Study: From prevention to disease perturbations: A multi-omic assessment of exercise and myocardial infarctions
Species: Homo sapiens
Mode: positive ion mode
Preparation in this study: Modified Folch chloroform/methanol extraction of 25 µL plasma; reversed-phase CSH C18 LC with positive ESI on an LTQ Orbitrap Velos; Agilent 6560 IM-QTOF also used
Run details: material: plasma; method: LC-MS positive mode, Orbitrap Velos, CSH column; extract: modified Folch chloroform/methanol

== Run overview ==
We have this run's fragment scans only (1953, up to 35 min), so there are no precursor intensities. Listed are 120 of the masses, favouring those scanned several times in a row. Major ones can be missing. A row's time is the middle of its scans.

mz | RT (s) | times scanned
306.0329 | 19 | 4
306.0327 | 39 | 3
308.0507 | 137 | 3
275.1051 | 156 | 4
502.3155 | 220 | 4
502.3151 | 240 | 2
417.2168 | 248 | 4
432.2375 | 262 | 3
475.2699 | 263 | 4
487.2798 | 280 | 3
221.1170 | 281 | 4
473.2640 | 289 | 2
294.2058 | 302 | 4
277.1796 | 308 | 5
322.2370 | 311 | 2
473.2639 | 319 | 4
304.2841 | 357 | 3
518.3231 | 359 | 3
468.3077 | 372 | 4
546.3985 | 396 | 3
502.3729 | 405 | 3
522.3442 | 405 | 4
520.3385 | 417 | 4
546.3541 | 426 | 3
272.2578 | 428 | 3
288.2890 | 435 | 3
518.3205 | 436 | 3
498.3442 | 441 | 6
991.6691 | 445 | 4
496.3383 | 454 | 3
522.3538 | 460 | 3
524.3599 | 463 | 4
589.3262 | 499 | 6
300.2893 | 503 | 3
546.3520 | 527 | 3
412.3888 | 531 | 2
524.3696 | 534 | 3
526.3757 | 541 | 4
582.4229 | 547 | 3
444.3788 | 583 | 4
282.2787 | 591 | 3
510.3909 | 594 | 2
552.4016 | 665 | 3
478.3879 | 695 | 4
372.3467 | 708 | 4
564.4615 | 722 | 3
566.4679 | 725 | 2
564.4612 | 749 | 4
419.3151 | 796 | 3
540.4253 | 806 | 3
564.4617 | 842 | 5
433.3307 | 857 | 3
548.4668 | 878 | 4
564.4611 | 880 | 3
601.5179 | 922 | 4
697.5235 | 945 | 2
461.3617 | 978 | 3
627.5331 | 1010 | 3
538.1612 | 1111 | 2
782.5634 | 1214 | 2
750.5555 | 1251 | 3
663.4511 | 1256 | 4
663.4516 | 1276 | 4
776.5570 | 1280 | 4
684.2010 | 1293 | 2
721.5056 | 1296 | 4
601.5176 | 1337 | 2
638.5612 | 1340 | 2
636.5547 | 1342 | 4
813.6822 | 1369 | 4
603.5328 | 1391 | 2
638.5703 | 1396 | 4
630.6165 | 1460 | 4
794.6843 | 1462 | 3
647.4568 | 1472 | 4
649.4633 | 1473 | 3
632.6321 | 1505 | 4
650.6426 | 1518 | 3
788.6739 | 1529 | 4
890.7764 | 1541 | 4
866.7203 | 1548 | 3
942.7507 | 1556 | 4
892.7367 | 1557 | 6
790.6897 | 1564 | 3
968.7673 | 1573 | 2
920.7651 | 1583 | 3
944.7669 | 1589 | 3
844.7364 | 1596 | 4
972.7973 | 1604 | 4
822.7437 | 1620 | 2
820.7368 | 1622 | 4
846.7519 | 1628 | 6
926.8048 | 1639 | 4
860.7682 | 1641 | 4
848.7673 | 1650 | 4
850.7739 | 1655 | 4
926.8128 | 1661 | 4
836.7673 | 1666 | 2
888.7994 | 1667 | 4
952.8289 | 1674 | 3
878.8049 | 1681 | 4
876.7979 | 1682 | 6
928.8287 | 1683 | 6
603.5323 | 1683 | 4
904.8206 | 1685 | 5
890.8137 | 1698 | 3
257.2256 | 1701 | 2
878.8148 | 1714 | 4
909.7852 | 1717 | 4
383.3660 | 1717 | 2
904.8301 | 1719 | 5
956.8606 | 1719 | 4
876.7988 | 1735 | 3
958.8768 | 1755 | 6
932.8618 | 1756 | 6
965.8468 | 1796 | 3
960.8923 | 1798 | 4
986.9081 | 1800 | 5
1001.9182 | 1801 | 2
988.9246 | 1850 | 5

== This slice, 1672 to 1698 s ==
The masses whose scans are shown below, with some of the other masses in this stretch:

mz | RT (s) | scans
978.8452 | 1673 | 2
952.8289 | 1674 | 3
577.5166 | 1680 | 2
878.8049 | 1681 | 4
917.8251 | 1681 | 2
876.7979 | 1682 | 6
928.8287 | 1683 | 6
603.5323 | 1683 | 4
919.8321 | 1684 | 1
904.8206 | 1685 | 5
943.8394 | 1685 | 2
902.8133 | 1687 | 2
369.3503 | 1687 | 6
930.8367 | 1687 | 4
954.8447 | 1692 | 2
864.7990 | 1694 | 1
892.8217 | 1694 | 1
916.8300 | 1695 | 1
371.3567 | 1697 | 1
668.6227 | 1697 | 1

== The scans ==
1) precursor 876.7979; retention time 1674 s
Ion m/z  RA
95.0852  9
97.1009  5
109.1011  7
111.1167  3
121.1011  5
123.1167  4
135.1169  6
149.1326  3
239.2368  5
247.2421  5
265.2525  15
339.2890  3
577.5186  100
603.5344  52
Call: Fragment formulas: 603.5344 C39H71O4+, 577.5186 C37H69O4+. triacylglycerol; TG 52:2; C55H102O6; [M+NH4]+.

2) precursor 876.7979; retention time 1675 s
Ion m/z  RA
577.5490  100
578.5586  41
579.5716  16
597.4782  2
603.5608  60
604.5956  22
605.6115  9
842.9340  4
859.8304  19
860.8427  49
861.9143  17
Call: Tentative composition C55H106NO6+. Some main peaks are unassigned, so the spectrum may be mixed.

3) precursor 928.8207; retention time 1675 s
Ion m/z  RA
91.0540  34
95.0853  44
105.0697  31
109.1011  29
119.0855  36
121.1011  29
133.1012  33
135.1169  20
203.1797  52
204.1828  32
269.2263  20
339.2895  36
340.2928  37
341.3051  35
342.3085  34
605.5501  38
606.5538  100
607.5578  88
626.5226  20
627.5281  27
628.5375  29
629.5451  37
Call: The ion is C59H108NO6+. Likely class: Glycerolipids. The selected precursor is its M+2 isotope peak.

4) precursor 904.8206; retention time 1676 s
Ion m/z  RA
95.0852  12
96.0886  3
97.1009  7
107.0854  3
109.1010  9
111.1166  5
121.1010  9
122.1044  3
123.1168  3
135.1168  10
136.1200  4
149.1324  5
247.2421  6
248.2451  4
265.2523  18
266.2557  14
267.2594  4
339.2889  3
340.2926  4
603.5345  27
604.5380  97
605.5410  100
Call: Tentative composition C57H108NO6+. The selected precursor is its M+2 isotope peak.

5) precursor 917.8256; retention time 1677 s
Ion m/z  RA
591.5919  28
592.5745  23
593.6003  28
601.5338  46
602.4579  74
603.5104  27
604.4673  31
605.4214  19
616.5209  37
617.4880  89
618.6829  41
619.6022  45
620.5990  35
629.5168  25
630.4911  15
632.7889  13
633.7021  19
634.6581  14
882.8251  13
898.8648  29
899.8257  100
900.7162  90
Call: Tentative composition C57H109N2O6+. This scan alone may not settle the call.

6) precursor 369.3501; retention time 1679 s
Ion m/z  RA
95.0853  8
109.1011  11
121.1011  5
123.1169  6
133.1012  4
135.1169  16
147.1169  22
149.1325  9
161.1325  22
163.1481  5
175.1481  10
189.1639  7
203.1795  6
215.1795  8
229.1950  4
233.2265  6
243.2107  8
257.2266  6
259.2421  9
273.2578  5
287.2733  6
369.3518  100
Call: Fragment formulas: 161.1325 C12H17+, 147.1169 C11H15+, 135.1169 C10H15+, 109.1011 C8H13+. The ion is C27H45+. Likely class: Steroids and steroid derivatives.

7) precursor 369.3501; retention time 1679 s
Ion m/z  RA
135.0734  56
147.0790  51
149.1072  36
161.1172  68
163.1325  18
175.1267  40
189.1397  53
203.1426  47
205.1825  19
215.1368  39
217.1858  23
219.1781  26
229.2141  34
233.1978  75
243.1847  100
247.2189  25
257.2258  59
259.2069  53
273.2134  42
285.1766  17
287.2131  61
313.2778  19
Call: Tentative composition C27H45+. This scan alone may not settle the call. Some main peaks are unassigned, so the spectrum may be mixed.

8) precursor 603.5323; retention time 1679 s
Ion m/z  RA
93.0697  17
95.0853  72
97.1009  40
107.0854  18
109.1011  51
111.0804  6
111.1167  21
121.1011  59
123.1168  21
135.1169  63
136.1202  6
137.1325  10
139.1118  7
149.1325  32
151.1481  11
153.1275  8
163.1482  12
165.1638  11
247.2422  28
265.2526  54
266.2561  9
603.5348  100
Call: Fragment formulas: 265.2526 C18H33O+, 135.1169 C10H15+, 121.1011 C9H13+, 109.1011 C8H13+, 97.1009 C7H13+, 95.0853 C7H11+. The ion is C39H71O4+. Likely class: Glycerolipids.

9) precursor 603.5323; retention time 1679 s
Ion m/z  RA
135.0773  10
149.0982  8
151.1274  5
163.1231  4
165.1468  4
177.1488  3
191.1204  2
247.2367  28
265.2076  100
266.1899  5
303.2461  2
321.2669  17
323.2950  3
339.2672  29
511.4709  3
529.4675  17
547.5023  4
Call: Tentative composition C39H71O4+. Some main peaks are unassigned, so the spectrum may be mixed.

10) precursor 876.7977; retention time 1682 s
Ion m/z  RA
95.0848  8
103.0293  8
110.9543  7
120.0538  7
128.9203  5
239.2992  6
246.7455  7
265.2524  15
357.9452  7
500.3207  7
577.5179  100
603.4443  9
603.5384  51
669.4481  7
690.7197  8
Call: Peaks explained: 577.5179 C37H69O4+, 265.2524 C18H33O+, 95.0848 C7H11+. [M+NH4]+ of TG 52:2, C55H102O6 (rule-based lipid annotation).

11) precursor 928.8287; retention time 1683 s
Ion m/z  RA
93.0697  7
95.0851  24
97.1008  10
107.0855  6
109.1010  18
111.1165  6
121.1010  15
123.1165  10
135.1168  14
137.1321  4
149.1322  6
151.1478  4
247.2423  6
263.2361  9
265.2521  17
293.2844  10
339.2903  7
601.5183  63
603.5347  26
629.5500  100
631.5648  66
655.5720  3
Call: Fragments: 631.5648 C41H75O4+, 629.5500 C41H73O4+. Lipid: TG 56:4 (C59H106O6, [M+NH4]+).

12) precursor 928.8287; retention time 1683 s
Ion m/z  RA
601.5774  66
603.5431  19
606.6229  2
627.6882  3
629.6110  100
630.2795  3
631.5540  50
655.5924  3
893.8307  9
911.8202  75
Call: Tentative composition C59H110NO6+.

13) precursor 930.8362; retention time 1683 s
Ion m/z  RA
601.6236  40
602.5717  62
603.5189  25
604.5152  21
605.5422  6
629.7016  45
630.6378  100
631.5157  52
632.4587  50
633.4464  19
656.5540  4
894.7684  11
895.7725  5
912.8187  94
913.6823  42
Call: The ion is C59H110NO6+. The selected precursor is its M+2 isotope peak.

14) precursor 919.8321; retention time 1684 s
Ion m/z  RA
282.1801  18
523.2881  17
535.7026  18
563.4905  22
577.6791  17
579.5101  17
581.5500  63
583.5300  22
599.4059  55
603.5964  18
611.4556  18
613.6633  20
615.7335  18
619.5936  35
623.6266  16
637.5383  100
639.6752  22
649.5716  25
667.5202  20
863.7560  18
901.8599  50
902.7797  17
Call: Tentative composition C57H109N2O6+. The selected precursor is its M+2 isotope peak.

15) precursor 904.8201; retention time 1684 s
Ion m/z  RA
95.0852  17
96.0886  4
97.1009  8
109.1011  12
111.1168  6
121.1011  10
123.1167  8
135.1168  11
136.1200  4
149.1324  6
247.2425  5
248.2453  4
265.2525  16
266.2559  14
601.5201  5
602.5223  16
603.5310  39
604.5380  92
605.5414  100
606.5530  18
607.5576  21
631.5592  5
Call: Tentative composition C57H108NO6+. The selected precursor is its M+2 isotope peak.

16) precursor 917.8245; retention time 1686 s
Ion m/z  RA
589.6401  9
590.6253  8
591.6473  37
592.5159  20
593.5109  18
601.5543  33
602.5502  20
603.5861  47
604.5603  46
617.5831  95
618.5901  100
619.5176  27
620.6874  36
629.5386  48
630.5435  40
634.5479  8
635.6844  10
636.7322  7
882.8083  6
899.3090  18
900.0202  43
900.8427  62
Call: Tentative composition C57H109N2O6+. This scan alone may not settle the call.

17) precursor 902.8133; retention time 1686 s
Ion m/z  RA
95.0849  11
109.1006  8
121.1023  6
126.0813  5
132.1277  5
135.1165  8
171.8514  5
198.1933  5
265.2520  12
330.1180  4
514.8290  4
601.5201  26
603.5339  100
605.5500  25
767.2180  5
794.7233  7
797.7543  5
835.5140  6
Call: Fragment formulas: 605.5500 C39H73O4+, 603.5339 C39H71O4+, 601.5201 C39H69O4+, 265.2520 C18H33O+, 109.1006 C8H13+, 95.0849 C7H11+. [M+NH4]+ of TG 54:3, C57H104O6 (rule-based lipid annotation).

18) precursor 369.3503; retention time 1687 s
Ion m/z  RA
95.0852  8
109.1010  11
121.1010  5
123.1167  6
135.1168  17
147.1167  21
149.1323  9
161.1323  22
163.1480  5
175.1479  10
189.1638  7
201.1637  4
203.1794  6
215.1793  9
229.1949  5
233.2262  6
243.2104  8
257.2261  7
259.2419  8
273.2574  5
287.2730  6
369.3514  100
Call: Assigned ions: 161.1323 C12H17+, 147.1167 C11H15+, 135.1168 C10H15+, 109.1010 C8H13+. The ion is C27H45+. Likely class: Steroids and steroid derivatives.

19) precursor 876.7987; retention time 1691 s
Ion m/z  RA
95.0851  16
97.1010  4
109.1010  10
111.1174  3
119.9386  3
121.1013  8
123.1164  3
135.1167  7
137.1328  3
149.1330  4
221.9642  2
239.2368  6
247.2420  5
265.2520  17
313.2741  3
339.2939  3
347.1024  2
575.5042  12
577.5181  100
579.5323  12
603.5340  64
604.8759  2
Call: Assigned product ions: 603.5340 C39H71O4+, 579.5323 C37H71O4+, 577.5181 C37H69O4+, 575.5042 C37H67O4+, 265.2520 C18H33O+, 95.0851 C7H11+. Lipid: TG 52:2 (C55H102O6, [M+NH4]+). Only the total of carbons and double bonds is known.

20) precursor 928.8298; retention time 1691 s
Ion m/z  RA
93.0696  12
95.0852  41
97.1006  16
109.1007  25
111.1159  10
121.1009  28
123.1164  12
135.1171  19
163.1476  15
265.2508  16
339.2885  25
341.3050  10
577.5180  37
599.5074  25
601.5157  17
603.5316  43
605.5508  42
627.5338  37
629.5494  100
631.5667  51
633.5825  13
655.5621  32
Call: Fragment formulas: 631.5667 C41H75O4+, 629.5494 C41H73O4+, 605.5508 C39H73O4+, 603.5316 C39H71O4+. Lipid: TG 56:4 (C59H106O6, [M+NH4]+).

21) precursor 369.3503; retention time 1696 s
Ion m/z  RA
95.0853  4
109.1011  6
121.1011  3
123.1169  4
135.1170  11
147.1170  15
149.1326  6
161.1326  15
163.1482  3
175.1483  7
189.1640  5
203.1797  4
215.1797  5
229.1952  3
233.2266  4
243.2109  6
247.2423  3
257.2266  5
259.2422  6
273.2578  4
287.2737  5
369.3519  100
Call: Peaks explained: 175.1483 C13H19+, 161.1326 C12H17+, 149.1326 C11H17+, 147.1170 C11H15+, 135.1170 C10H15+, 109.1011 C8H13+. The ion is C27H45+. Likely class: Steroids and steroid derivatives.

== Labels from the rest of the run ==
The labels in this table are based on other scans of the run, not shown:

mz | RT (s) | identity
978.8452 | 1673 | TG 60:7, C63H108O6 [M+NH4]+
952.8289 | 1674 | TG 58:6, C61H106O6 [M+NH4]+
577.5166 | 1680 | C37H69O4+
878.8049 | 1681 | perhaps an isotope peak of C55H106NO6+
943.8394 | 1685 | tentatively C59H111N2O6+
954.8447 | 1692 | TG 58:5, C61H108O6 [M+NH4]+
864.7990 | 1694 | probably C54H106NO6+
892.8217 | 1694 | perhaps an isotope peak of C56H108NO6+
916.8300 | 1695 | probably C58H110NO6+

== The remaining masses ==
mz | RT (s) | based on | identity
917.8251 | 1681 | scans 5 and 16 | tentatively C57H109N2O6+
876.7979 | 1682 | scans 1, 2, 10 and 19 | TG 52:2, C55H102O6 [M+NH4]+
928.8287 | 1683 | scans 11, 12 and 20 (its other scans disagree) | TG 56:4, C59H106O6 [M+NH4]+
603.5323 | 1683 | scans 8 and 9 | C39H71O4+
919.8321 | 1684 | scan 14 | perhaps an isotope peak of C57H109N2O6+
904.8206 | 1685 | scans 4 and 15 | perhaps an isotope peak of C57H108NO6+
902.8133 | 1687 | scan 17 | TG 54:3, C57H104O6 [M+NH4]+
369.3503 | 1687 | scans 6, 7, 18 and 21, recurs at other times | C27H45+ (perhaps background, or a peak's tail)
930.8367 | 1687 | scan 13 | perhaps an isotope peak of C59H110NO6+
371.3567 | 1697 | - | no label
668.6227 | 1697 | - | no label